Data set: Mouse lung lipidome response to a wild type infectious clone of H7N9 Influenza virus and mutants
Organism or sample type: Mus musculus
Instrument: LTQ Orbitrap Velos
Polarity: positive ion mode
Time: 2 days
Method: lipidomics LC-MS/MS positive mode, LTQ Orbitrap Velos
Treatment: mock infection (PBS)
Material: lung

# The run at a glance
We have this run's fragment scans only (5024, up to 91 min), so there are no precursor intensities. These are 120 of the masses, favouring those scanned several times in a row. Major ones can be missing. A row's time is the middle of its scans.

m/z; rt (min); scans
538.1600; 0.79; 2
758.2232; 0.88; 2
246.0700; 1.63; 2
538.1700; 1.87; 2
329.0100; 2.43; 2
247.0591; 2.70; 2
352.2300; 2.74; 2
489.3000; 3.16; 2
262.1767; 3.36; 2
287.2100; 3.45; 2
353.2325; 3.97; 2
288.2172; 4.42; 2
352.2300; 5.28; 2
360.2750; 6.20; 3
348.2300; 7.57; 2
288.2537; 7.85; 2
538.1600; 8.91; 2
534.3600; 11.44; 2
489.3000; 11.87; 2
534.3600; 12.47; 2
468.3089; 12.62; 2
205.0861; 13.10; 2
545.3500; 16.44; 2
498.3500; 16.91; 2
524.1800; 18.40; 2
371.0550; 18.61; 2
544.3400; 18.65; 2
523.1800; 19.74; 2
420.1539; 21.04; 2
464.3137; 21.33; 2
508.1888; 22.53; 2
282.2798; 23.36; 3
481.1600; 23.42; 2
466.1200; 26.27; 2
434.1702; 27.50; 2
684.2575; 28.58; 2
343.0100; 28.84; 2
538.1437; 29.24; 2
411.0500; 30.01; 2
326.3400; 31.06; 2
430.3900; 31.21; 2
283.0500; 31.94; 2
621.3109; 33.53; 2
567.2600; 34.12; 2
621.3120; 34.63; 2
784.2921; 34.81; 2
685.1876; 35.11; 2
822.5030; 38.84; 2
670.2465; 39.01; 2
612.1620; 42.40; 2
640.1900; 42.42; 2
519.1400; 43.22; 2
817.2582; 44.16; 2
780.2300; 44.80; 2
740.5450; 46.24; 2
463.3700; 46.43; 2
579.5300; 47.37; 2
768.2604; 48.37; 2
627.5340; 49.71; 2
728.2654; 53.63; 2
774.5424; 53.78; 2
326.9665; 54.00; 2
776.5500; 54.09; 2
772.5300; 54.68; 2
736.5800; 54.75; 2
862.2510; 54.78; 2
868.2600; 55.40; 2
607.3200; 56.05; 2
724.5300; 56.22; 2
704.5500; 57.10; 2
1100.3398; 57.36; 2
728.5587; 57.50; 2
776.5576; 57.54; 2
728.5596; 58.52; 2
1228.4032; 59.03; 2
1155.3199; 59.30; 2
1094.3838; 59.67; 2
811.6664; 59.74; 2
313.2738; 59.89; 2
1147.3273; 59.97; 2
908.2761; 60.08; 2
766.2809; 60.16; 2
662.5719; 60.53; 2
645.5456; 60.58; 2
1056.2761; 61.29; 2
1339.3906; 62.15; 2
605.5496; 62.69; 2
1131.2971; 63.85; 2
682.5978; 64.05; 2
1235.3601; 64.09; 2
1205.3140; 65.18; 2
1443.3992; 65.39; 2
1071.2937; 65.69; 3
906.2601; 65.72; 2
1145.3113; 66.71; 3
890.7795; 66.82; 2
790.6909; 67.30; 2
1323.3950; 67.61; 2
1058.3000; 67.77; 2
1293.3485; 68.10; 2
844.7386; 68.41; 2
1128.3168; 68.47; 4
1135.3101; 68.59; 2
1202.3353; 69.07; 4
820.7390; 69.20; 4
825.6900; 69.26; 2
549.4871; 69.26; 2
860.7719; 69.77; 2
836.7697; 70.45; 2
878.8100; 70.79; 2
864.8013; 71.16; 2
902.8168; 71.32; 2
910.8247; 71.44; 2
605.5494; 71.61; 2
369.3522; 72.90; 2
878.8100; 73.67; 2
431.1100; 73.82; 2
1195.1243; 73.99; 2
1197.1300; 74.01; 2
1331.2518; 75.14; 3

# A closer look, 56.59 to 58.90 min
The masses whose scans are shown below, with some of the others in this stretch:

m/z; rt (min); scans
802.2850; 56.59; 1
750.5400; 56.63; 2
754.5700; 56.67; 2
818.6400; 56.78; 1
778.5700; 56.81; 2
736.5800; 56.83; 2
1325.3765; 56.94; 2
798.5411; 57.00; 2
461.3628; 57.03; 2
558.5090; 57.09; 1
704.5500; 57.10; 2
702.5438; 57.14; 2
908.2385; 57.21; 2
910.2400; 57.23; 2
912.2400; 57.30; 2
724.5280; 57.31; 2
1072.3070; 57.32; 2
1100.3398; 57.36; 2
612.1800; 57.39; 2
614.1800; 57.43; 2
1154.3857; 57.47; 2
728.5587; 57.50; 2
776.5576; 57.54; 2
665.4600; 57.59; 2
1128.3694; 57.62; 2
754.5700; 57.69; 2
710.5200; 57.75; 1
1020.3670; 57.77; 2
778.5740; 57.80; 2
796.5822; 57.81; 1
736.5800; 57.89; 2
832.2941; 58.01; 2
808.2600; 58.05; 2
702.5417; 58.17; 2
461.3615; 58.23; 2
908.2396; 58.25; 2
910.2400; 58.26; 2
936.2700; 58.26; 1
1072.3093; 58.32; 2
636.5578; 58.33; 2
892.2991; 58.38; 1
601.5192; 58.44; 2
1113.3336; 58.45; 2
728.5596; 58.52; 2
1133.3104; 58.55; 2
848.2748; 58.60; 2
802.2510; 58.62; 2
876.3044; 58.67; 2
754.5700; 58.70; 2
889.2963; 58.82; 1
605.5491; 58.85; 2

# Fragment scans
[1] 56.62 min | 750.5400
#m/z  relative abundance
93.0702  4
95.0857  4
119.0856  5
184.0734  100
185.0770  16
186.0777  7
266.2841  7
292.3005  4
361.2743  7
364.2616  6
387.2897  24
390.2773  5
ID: Composition C43H77NO7P+; not identified further.
Annotated peaks: 390.2773 = C20H41NO4P+; 387.2897 = C25H39O3+; 364.2616 = C18H39NO4P+; 361.2743 = C23H37O3+; 292.3005 = C20H38N+; 266.2841 = C18H36N+; 184.0734 = C5H15NO4P+; 119.0856 = C9H11+; 95.0857 = C7H11+; 93.0702 = C7H9+

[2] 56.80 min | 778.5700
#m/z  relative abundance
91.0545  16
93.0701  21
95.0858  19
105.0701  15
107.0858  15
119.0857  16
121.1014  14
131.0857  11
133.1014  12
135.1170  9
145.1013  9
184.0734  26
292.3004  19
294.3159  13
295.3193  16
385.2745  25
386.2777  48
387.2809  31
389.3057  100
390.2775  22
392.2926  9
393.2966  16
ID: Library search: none. No confident formula. By mass alone: 145.1013 C11H13+, 135.1170 C10H15+, 133.1014 C10H13+, 131.0857 C10H11+, 121.1014 C9H13+, 119.0857 C9H11+, 107.0858 C8H11+, 105.0701 C8H9+, 95.0858 C7H11+, 93.0701 C7H9+, 91.0545 C7H7+.

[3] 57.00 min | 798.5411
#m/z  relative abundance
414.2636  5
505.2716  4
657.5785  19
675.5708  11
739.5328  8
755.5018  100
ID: C45H78NNaO7P+; most likely C45H78NO7P as [M+Na]+. No structure assigned. A better scan would help confirm this.
Annotated peaks: 755.5018 = C43H73NaO7P+ loss of C2H5N; 675.5708 = C44H76NaO3+

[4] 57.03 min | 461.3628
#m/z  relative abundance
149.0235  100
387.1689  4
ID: C29H49O4+; most likely C29H48O4 as [M+H]+. No structure assigned. Likely class: Benzene and substituted derivatives.
Annotated peaks: 149.0235 = C8H5O3+
Structure candidates for C29H48O4 [M+H]+, most likely first: 0.16 1-O-decyl 2-O-undecyl benzene-1,2-dicarboxylate, CCCCCCCCCCCOC(=O)c1ccccc1C(=O)OCCCCCCCCCC; 0.10 2-henicosoxycarbonylbenzoic acid, CCCCCCCCCCCCCCCCCCCCCOC(=O)c1ccccc1C(=O)O; 0.03 2-O-heptan-2-yl 1-O-tetradecyl benzene-1,2-dicarboxylate, CCCCCCCCCCCCCCOC(=O)c1ccccc1C(=O)OC(C)CCCCC; 0.71 other

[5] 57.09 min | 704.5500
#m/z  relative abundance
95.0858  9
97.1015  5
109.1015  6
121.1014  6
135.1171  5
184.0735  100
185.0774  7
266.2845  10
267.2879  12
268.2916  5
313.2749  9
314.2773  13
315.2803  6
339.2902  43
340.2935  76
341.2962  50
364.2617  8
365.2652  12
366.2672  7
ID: Likely the lipid PE O-34:2 (C39H76NO7P, [M+H]+). The selected precursor is its M+2 isotope peak.

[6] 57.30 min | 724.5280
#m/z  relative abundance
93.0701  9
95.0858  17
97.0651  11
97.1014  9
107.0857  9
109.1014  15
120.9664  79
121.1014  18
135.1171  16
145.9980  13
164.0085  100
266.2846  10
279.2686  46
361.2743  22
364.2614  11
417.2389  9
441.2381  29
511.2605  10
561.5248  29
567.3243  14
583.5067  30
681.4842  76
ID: Composition C39H76NNaO7P+; not identified further.
Annotated peaks: 681.4842 = C37H71NaO7P+ loss of C2H5N; 583.5067 = C37H68NaO3+; 441.2381 = C21H39NaO6P+; 417.2389 = C19H39NaO6P+; 361.2743 = C23H37O3+; 279.2686 = C19H35O+; 266.2846 = C18H36N+; 164.0085 = C2H8NNaO4P+; 145.9980 = C2H6NNaO3P+; 135.1171 = C10H15+; 121.1014 = C9H13+; 109.1014 = C8H13+; 107.0857 = C8H11+; 97.1014 = C7H13+; 97.0651 = C6H9O+; 95.0858 = C7H11+; 93.0701 = C7H9+

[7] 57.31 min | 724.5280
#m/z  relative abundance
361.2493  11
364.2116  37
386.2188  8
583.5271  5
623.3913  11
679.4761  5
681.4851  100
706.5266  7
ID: Best ion formula, uncertain: C41H75NO7P+. A better scan would help confirm this.
Annotated peaks: 681.4851 = C39H70O7P+ loss of C2H5N; 361.2493 = C19H38O4P+

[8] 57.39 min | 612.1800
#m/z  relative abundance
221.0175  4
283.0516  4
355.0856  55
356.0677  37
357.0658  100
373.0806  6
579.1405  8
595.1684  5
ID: Reads as siloxane background ion. A better scan would help confirm this.

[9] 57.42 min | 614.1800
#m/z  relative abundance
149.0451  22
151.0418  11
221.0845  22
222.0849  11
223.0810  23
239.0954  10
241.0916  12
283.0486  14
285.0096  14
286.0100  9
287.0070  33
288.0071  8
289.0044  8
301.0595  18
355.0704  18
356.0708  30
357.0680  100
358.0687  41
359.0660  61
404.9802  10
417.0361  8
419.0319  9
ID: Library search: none. Candidate ion formulas, none certain: C29H32N3O10S+ 0.11.

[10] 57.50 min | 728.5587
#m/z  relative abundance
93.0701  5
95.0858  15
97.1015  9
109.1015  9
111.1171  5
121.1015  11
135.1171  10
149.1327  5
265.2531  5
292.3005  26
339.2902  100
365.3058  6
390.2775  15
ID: C41H79NO7P+; most likely C41H78NO7P as [M+H]+. No structure assigned.
Annotated peaks: 390.2775 = C20H41NO4P+; 365.3058 = C23H41O3+; 339.2902 = C21H39O3+; 292.3005 = C20H38N+; 265.2531 = C18H33O+; 149.1327 = C11H17+; 135.1171 = C10H15+; 121.1015 = C9H13+; 111.1171 = C8H15+; 109.1015 = C8H13+; 97.1015 = C7H13+; 95.0858 = C7H11+; 93.0701 = C7H9+

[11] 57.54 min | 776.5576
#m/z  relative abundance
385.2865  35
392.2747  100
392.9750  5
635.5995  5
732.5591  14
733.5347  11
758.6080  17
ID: Composition C45H79NO7P+; not identified further. A better scan would help confirm this.

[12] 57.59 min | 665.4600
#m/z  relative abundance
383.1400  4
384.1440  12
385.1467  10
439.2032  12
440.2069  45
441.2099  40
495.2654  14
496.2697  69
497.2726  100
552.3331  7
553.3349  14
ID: Best ion formula, uncertain: C42H64O4P+. The selected precursor is its M+2 isotope peak.

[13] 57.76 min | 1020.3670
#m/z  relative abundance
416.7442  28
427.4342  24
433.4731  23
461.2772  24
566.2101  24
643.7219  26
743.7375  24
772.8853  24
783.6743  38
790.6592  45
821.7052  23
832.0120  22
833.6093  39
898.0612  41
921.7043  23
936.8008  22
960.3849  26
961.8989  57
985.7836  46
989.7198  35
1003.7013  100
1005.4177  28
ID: Best ion formula, uncertain: C38H69N7O17P3S+. Much of the strong signal is not assigned to this ion.

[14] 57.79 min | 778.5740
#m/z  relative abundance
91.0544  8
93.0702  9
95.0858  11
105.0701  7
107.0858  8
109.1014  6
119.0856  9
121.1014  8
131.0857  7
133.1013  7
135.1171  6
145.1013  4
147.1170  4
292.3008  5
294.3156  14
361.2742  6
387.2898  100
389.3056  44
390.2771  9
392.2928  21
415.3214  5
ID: Composition C45H81NO7P+; not identified further. Likely class: Glycerophospholipids.
Annotated peaks: 415.3214 = C27H43O3+; 392.2928 = C20H43NO4P+; 390.2771 = C20H41NO4P+; 389.3056 = C25H41O3+; 387.2898 = C25H39O3+; 361.2742 = C23H37O3+; 294.3156 = C20H40N+; 292.3008 = C20H38N+; 147.1170 = C11H15+; 145.1013 = C11H13+; 135.1171 = C10H15+; 133.1013 = C10H13+; 131.0857 = C10H11+; 121.1014 = C9H13+; 119.0856 = C9H11+; 109.1014 = C8H13+; 107.0858 = C8H11+; 105.0701 = C8H9+; 95.0858 = C7H11+; 93.0702 = C7H9+; 91.0544 = C7H7+

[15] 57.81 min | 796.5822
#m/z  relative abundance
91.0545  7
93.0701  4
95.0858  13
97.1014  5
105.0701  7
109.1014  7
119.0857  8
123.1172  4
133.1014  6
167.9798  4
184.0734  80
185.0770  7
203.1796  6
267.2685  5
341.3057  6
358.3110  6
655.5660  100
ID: Composition C45H83NO8P+; not identified further. Likely class: Glycerophospholipids.
Annotated peaks: 655.5660 = C43H75O4+; 358.3110 = C24H40NO+; 341.3057 = C21H41O3+; 267.2685 = C18H35O+; 203.1796 = C15H23+; 184.0734 = C5H15NO4P+; 133.1014 = C10H13+; 123.1172 = C9H15+; 119.0857 = C9H11+; 109.1014 = C8H13+; 105.0701 = C8H9+; 97.1014 = C7H13+; 95.0858 = C7H11+; 93.0701 = C7H9+; 91.0545 = C7H7+

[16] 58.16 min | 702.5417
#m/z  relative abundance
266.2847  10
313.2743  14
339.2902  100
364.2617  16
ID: C39H77NO7P+; most likely C39H76NO7P as [M+H]+. No structure assigned.
Annotated peaks: 364.2617 = C18H39NO4P+; 339.2902 = C21H39O3+; 313.2743 = C19H37O3+; 266.2847 = C18H36N+

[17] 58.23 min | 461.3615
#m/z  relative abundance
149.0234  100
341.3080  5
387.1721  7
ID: C29H49O4+; most likely C29H48O4 as [M+H]+. No structure assigned. Likely class: Benzene and substituted derivatives.
Annotated peaks: 149.0234 = C8H5O3+
Structure candidates for C29H48O4 [M+H]+, most likely first: 0.16 1-O-decyl 2-O-undecyl benzene-1,2-dicarboxylate, CCCCCCCCCCCOC(=O)c1ccccc1C(=O)OCCCCCCCCCC; 0.10 2-henicosoxycarbonylbenzoic acid, CCCCCCCCCCCCCCCCCCCCCOC(=O)c1ccccc1C(=O)O; 0.03 2-O-heptan-2-yl 1-O-tetradecyl benzene-1,2-dicarboxylate, CCCCCCCCCCCCCCOC(=O)c1ccccc1C(=O)OC(C)CCCCC; 0.71 other

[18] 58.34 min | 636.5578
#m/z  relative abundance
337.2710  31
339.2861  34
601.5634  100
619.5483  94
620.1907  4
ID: Composition C39H74NO5+; not identified further. A better scan would help confirm this.

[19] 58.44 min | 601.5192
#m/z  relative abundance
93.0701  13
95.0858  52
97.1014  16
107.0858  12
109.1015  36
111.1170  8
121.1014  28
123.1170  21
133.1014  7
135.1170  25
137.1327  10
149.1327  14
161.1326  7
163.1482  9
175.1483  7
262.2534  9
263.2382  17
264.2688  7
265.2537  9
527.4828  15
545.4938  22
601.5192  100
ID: C39H69O4+; most likely C39H70O5 as [M+H-H2O]+. No structure assigned.
Annotated peaks: 601.5192 = C39H69O4+ precursor; 545.4938 = C36H65O3+ loss of C3H4O; 527.4828 = C36H63O2+ loss of C3H6O2; 265.2537 = C18H33O+; 263.2382 = C18H31O+; 175.1483 = C13H19+; 163.1482 = C12H19+; 161.1326 = C12H17+; 149.1327 = C11H17+; 137.1327 = C10H17+; 135.1170 = C10H15+; 133.1014 = C10H13+; 123.1170 = C9H15+; 121.1014 = C9H13+; 111.1170 = C8H15+; 109.1015 = C8H13+; 107.0858 = C8H11+; 97.1014 = C7H13+; 95.0858 = C7H11+; 93.0701 = C7H9+

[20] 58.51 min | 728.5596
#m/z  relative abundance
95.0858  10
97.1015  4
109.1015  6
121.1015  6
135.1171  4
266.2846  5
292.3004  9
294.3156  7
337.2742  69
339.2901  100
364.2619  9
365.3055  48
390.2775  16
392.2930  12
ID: C41H79NO7P+; most likely C41H78NO7P as [M+H]+. No structure assigned.
Annotated peaks: 392.2930 = C20H43NO4P+; 390.2775 = C20H41NO4P+; 365.3055 = C23H41O3+; 364.2619 = C18H39NO4P+; 339.2901 = C21H39O3+; 337.2742 = C21H37O3+; 294.3156 = C20H40N+; 292.3004 = C20H38N+; 266.2846 = C18H36N+; 135.1171 = C10H15+; 121.1015 = C9H13+; 109.1015 = C8H13+; 97.1015 = C7H13+; 95.0858 = C7H11+

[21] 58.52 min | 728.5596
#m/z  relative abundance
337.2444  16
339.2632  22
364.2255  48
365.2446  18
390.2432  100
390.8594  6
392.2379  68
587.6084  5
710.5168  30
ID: Composition C41H79NO7P+; not identified further. A better scan would help confirm this.

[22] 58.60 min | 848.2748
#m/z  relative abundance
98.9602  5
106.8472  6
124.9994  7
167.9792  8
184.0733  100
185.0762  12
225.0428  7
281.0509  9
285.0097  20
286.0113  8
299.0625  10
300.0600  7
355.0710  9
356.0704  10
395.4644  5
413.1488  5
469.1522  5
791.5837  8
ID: Reads as siloxane background ion.

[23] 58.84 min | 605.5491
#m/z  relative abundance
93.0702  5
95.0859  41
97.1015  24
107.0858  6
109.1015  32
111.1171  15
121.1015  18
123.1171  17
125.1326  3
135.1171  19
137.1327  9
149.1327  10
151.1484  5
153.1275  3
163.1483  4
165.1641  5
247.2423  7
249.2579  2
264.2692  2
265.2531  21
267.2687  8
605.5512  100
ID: C39H73O4+; most likely C39H74O5 as [M+H-H2O]+. No structure assigned.
Annotated peaks: 605.5512 = C39H73O4+ precursor; 267.2687 = C18H35O+; 265.2531 = C18H33O+; 249.2579 = C18H33+; 247.2423 = C18H31+; 165.1641 = C12H21+; 163.1483 = C12H19+; 153.1275 = C10H17O+; 151.1484 = C11H19+; 149.1327 = C11H17+; 137.1327 = C10H17+; 135.1171 = C10H15+; 125.1326 = C9H17+; 123.1171 = C9H15+; 121.1015 = C9H13+; 111.1171 = C8H15+; 109.1015 = C8H13+; 107.0858 = C8H11+; 97.1015 = C7H13+; 95.0859 = C7H11+; 93.0702 = C7H9+

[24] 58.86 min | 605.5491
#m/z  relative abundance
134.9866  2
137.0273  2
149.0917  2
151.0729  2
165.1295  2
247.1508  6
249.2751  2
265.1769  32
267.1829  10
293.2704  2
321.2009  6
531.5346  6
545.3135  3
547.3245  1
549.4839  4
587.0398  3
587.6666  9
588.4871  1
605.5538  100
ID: Composition C39H73O4+; not identified further. A better scan would help confirm this.

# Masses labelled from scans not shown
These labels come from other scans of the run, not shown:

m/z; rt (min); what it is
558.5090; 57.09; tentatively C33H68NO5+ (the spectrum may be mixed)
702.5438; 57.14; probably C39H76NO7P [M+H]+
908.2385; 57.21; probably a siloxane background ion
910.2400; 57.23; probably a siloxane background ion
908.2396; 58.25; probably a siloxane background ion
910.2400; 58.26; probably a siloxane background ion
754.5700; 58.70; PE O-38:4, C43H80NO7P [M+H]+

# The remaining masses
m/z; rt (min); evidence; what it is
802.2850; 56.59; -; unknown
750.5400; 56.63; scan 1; C43H77NO7P+
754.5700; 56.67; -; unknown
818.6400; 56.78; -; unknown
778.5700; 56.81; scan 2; unknown
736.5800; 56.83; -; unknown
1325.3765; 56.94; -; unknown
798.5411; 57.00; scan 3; probably C45H78NO7P [M+Na]+
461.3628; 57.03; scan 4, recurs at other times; probably C29H48O4 [M+H]+ (perhaps background, or a peak's tail)
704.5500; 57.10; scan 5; perhaps an isotope peak of C39H77NO7P+
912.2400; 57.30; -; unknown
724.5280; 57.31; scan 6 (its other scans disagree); C39H76NNaO7P+
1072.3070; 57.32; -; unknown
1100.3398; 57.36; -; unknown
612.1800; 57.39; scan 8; probably a siloxane background ion
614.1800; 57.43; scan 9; unknown
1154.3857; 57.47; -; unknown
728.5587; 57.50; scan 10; probably C41H78NO7P [M+H]+
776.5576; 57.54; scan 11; probably C45H79NO7P+
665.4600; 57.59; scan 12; perhaps an isotope peak of C42H64O4P+
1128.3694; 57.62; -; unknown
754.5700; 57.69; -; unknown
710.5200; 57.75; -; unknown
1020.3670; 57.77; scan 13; tentatively C38H69N7O17P3S+ (the spectrum may be mixed)
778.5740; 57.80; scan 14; C45H81NO7P+
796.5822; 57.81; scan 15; C45H83NO8P+
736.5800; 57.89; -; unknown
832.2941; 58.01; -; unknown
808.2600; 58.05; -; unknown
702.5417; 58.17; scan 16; probably C39H76NO7P [M+H]+
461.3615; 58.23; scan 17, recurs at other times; probably C29H48O4 [M+H]+ (perhaps background, or a peak's tail)
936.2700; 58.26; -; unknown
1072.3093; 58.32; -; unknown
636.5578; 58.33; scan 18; probably C39H74NO5+
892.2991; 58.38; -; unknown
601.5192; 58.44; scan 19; probably C39H70O5 [M+H-H2O]+
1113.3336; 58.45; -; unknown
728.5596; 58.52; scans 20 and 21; probably C41H78NO7P [M+H]+
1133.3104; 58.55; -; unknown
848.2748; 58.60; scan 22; probably a siloxane background ion
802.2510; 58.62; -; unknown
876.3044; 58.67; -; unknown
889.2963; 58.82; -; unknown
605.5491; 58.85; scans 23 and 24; probably C39H74O5 [M+H-H2O]+